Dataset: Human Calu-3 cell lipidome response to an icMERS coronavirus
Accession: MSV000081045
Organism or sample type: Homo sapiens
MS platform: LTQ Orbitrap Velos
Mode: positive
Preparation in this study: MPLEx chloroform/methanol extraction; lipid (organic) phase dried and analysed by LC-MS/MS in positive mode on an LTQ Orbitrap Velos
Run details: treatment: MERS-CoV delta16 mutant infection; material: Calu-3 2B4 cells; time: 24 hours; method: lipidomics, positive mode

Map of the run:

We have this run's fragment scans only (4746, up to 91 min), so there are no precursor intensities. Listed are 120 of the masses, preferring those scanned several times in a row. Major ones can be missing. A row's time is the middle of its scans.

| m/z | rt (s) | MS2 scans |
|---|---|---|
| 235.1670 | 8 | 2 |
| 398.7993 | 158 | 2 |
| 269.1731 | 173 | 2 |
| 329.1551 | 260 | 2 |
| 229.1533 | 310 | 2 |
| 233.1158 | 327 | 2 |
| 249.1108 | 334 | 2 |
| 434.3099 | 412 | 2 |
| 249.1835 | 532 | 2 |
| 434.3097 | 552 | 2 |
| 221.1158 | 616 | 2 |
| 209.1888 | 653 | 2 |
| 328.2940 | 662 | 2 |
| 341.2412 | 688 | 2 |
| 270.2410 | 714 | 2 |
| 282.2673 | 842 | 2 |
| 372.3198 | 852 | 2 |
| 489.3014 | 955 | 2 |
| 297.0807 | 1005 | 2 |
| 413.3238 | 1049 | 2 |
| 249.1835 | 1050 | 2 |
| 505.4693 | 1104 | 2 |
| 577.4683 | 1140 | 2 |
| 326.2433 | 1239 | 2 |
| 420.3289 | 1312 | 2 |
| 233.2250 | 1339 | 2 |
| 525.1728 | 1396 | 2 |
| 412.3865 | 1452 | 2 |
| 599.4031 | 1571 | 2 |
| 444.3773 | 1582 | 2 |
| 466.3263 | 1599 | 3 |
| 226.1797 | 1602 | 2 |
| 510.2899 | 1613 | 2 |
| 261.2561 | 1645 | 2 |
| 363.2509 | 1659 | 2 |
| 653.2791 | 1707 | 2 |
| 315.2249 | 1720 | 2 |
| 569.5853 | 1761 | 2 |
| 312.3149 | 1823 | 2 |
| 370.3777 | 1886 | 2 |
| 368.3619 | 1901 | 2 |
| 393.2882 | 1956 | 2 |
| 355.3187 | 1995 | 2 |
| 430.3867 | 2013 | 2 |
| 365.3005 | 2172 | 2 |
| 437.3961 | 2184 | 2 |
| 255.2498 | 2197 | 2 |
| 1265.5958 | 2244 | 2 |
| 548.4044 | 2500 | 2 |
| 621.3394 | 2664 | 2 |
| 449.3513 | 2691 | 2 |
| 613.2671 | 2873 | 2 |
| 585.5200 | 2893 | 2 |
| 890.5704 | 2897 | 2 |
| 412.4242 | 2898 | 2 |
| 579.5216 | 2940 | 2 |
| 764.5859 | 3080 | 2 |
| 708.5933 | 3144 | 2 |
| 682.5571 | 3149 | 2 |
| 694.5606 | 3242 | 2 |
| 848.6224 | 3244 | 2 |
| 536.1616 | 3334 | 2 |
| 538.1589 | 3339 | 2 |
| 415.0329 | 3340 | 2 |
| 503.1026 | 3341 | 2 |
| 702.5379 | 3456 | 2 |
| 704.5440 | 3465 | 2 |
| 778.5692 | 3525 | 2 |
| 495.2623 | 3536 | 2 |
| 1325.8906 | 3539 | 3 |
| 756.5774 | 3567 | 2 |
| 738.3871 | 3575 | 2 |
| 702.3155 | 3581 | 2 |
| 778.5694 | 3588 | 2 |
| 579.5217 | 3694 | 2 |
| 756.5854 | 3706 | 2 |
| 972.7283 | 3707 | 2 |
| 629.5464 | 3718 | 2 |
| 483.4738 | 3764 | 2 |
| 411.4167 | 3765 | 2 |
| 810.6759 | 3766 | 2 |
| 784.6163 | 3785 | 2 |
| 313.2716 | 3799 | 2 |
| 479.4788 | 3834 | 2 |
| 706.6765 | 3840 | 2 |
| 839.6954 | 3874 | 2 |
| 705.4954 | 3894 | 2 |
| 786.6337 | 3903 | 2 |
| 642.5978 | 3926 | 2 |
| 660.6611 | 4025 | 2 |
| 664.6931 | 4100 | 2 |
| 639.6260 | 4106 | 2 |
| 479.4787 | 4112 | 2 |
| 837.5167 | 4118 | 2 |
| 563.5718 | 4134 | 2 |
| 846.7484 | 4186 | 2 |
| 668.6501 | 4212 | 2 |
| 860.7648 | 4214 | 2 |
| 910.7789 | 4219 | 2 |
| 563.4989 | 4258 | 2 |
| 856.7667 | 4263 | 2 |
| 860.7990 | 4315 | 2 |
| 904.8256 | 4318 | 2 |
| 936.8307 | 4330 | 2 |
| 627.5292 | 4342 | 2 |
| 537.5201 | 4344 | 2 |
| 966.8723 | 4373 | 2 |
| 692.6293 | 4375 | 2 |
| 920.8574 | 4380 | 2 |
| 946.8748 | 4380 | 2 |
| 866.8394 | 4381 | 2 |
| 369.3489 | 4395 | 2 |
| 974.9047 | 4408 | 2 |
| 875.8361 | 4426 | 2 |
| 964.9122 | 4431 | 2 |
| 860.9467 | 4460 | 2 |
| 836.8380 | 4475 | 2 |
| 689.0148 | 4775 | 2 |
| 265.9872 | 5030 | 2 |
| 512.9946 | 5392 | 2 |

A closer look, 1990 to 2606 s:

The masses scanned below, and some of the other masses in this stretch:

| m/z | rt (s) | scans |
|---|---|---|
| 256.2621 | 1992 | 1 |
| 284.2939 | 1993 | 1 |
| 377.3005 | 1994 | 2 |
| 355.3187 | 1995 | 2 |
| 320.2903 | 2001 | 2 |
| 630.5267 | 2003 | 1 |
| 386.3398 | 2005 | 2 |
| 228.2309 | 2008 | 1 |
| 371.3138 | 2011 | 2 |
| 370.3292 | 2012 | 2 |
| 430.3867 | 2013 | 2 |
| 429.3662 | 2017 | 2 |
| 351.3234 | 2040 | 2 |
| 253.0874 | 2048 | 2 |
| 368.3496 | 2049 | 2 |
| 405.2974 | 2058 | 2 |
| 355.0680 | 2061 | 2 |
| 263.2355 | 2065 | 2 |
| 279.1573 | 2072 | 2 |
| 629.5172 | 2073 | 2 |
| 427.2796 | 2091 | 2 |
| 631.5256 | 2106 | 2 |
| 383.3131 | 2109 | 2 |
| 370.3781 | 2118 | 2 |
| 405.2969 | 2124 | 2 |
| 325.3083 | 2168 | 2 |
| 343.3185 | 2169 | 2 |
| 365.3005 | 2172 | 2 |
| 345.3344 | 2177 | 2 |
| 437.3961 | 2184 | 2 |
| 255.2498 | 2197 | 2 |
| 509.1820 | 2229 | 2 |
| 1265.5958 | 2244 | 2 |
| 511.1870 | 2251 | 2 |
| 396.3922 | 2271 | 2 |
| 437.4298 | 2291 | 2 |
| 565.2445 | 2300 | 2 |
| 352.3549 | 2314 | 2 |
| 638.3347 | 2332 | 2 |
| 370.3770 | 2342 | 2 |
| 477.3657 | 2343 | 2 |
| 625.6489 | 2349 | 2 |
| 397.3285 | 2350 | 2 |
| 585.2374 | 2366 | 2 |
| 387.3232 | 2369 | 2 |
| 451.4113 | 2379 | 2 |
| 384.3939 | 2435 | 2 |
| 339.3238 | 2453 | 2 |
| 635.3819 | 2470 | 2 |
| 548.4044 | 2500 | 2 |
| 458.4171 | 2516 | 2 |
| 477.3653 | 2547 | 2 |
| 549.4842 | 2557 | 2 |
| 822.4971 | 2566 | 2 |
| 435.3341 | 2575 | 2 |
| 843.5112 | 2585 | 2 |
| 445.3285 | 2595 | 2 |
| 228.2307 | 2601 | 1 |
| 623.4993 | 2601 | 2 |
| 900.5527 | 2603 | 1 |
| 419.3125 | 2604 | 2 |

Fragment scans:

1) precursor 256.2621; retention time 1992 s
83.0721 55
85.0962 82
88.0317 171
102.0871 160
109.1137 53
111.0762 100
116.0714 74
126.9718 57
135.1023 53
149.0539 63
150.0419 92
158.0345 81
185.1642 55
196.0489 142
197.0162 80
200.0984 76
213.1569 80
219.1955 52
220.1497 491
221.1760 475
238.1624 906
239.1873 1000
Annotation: Best ion formula, uncertain: C16H34NO+. A better scan would help confirm this. Much of the strong signal is not assigned to this ion.

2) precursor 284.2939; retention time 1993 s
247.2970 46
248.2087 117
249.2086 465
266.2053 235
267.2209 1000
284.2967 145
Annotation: Best ion formula, uncertain: C18H38NO+. A better scan would help confirm this. Much of the strong signal is not assigned to this ion.

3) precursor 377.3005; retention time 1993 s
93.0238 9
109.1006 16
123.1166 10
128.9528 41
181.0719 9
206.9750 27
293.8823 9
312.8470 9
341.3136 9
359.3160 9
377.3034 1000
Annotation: Best ion formula, uncertain: C20H37N6O+. A better scan would help confirm this.

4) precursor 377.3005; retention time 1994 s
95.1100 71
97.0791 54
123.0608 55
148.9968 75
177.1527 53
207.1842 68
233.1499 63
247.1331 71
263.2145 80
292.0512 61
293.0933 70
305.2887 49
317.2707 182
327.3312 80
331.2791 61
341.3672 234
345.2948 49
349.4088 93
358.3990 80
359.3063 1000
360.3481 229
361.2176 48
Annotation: Best ion formula, uncertain: C20H37N6O+. A better scan would help confirm this.

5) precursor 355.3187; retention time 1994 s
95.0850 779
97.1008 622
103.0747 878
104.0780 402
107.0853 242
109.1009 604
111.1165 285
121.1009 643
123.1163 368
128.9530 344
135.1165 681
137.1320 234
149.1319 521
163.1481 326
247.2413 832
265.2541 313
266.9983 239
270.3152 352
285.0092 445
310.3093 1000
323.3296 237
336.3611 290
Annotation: Composition C22H43O3+; not identified further. Class: Fatty Acyls.
Annotated peaks: m/z 163.1481 C12H19+; m/z 149.1319 C11H17+; m/z 137.1320 C10H17+; m/z 135.1165 C10H15+; m/z 123.1163 C9H15+; m/z 121.1009 C9H13+; m/z 111.1165 C8H15+; m/z 109.1009 C8H13+; m/z 107.0853 C8H11+; m/z 103.0747 C5H11O2+; m/z 97.1008 C7H13+; m/z 95.0850 C7H11+

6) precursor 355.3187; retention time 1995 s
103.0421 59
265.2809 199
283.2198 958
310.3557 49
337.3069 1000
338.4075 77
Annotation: Composition C22H43O3+; not identified further. A better scan would help confirm this.

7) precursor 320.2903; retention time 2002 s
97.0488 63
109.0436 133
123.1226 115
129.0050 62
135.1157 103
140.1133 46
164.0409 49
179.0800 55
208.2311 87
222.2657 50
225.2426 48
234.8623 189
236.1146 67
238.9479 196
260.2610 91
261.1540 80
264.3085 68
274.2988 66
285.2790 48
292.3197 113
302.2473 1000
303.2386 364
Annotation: Best ion formula, uncertain: C19H39NNaO+. Another ion of the same compound would help confirm this. Much of the strong signal is not assigned to this ion.

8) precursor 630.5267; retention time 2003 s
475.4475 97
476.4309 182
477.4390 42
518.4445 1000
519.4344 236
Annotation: Likely inorganic or metal-containing ion. A better scan would help confirm this.

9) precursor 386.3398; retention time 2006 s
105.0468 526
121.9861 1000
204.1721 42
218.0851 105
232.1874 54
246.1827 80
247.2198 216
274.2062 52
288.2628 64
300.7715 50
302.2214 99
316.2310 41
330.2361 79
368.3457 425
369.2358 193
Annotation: Composition C26H44NO+; not identified further. A better scan would help confirm this.

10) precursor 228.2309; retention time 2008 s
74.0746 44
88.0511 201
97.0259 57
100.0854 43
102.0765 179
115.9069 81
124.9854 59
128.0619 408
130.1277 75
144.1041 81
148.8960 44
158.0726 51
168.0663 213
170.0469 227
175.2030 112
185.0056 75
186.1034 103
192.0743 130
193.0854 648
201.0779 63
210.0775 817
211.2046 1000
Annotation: Best ion formula, uncertain: C14H30NO+. Much of the strong signal is not assigned to this ion.

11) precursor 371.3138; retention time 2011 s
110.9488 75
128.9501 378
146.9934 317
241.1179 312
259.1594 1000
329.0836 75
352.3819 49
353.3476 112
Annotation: Best ion formula, uncertain: C22H43O4+. A better scan would help confirm this. Much of the strong signal is not assigned to this ion.

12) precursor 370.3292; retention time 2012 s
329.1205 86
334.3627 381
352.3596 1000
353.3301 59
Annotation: Composition C22H44NO3+; not identified further. A better scan would help confirm this. Much of the strong signal is not assigned to this ion.

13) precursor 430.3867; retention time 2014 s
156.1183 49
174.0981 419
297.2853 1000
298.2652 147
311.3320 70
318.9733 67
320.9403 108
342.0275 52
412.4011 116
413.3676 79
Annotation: Composition C25H52NO4+; not identified further. A better scan would help confirm this.

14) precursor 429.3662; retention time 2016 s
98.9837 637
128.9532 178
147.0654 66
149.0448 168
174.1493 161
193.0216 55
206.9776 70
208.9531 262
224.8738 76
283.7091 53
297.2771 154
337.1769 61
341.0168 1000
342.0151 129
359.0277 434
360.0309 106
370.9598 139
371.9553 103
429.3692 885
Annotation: Likely siloxane background ion.

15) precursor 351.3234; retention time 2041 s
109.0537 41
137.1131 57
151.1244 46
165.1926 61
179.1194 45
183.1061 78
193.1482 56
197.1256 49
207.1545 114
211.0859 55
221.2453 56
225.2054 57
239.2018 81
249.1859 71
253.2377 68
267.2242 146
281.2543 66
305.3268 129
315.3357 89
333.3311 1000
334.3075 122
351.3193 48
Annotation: Composition C23H43O2+; not identified further. A better scan would help confirm this. Much of the strong signal is not assigned to this ion.

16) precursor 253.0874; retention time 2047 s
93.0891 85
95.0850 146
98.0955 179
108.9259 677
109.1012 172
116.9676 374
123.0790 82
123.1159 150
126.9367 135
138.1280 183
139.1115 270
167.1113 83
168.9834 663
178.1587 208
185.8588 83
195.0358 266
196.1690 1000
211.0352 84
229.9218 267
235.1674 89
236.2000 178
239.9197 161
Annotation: By mass alone: 139.1115 C9H15O+, 123.1159 C9H15+, 109.1012 C8H13+, 95.0850 C7H11+. Formula: undetermined. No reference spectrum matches.

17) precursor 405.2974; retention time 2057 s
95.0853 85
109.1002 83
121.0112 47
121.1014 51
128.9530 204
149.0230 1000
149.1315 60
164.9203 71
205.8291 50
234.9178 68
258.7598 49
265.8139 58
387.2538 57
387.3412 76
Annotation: Best ion formula, uncertain: C25H41O4+. A better scan would help confirm this.
Annotated peaks: m/z 149.1315 C11H17+; m/z 149.0230 C8H5O3+; m/z 121.1014 C9H13+; m/z 109.1002 C8H13+; m/z 95.0853 C7H11+

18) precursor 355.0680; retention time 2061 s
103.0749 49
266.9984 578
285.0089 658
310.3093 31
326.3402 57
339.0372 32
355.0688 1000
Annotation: Likely siloxane background ion.

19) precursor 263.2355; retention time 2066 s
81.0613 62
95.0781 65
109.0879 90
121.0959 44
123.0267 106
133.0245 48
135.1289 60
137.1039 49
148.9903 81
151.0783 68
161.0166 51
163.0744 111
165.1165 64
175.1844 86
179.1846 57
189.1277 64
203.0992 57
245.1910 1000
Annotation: Composition C18H31O+; not identified further. A better scan would help confirm this. Much of the strong signal is not assigned to this ion.

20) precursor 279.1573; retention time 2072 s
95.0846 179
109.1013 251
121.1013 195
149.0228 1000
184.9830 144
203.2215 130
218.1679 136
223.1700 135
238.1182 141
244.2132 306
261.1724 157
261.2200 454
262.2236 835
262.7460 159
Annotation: Ion C16H23O4+, likely [M+H]+ of C16H22O4; structure open.

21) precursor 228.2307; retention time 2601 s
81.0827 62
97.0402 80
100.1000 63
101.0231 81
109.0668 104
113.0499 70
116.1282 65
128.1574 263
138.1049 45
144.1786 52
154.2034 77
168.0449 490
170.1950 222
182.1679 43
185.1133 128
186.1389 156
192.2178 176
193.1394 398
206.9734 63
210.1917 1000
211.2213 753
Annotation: Best ion formula, uncertain: C14H30NO+. Much of the strong signal is not assigned to this ion.

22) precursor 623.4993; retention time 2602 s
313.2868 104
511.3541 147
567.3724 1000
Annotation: Composition C41H67O4+; not identified further. A better scan would help confirm this. Much of the strong signal is not assigned to this ion.

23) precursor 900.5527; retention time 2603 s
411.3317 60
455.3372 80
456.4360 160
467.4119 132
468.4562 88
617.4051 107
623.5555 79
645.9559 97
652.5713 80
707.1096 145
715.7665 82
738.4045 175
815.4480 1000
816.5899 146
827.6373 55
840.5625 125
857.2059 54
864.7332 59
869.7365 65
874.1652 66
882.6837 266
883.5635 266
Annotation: Best ion formula, uncertain: C47H83NO13P+. Another ion of the same compound would help confirm this.

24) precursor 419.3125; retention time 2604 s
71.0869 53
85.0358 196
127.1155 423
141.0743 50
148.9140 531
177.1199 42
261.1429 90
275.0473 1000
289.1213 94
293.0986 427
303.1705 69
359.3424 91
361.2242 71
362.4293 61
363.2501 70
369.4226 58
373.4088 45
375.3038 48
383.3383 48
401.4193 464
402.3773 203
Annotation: Best ion formula, uncertain: C26H43O4+.

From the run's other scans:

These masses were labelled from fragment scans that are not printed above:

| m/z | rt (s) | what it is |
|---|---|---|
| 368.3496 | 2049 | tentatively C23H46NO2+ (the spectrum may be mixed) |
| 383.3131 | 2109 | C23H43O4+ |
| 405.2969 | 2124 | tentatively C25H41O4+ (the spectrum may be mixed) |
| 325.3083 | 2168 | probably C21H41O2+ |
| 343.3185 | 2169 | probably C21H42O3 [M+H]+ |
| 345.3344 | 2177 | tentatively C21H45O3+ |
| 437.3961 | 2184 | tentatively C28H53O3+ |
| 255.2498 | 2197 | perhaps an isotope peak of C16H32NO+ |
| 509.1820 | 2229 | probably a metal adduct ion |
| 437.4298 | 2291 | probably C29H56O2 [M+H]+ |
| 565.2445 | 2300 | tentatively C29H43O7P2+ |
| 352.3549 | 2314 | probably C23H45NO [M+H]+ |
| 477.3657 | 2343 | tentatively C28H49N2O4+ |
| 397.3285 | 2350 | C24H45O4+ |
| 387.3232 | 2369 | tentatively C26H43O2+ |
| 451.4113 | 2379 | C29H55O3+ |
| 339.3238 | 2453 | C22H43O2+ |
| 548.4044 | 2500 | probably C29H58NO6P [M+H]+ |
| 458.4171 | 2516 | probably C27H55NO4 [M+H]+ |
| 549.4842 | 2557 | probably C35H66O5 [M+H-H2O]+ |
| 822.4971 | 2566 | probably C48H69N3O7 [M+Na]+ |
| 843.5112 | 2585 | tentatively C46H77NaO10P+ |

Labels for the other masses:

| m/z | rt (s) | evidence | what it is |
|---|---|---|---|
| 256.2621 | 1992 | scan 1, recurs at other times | tentatively C16H34NO+ (the spectrum may be mixed) (perhaps background, or a peak's tail) |
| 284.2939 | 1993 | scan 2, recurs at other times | tentatively C18H38NO+ (the spectrum may be mixed) (perhaps background, or a peak's tail) |
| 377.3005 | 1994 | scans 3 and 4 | tentatively C20H37N6O+ |
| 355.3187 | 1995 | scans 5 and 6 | C22H43O3+ |
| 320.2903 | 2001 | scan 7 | tentatively C19H39NNaO+ (the spectrum may be mixed) |
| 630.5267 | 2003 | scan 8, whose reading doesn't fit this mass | unknown |
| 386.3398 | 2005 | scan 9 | probably C26H44NO+ |
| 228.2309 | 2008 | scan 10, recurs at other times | tentatively C14H30NO+ (the spectrum may be mixed) (perhaps background, or a peak's tail) |
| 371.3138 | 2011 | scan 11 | tentatively C22H43O4+ (the spectrum may be mixed) |
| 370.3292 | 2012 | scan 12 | probably C22H44NO3+ (the spectrum may be mixed) |
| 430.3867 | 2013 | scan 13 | probably C25H52NO4+ |
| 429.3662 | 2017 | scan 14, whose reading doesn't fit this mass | unknown |
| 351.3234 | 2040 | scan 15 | probably C23H43O2+ (the spectrum may be mixed) |
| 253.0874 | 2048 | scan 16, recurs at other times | unknown (perhaps background, or a peak's tail) |
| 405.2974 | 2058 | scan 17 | tentatively C25H41O4+ |
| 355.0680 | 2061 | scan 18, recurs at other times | probably a siloxane background ion (perhaps background, or a peak's tail) |
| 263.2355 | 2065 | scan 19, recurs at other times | probably C18H31O+ (the spectrum may be mixed) (perhaps background, or a peak's tail) |
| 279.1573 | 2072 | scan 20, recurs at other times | probably C16H22O4 [M+H]+ (perhaps background, or a peak's tail) |
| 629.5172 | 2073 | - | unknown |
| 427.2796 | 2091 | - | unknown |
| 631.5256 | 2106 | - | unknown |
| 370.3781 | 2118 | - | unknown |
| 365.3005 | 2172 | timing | probably [M+Na]+ of the molecule that gives 343.3185 (C21H42O3) |
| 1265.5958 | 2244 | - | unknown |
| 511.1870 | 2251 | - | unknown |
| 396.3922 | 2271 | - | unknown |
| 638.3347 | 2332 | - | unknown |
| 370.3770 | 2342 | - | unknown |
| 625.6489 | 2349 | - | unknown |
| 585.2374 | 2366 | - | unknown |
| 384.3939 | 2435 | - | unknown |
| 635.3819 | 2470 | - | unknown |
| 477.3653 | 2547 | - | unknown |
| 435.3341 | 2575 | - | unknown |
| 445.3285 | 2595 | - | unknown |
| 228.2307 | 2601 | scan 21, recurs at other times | tentatively C14H30NO+ (the spectrum may be mixed) (perhaps background, or a peak's tail) |
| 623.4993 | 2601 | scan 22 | probably C41H67O4+ (the spectrum may be mixed) |
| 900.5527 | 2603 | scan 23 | tentatively C47H83NO13P+ |
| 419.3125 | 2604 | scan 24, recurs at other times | tentatively C26H43O4+ (perhaps background, or a peak's tail) |

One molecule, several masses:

- At 2169 s, 2 masses probably come from one molecule, C21H42O3: 343.3185 [M+H]+ and 365.3005 [M+Na]+.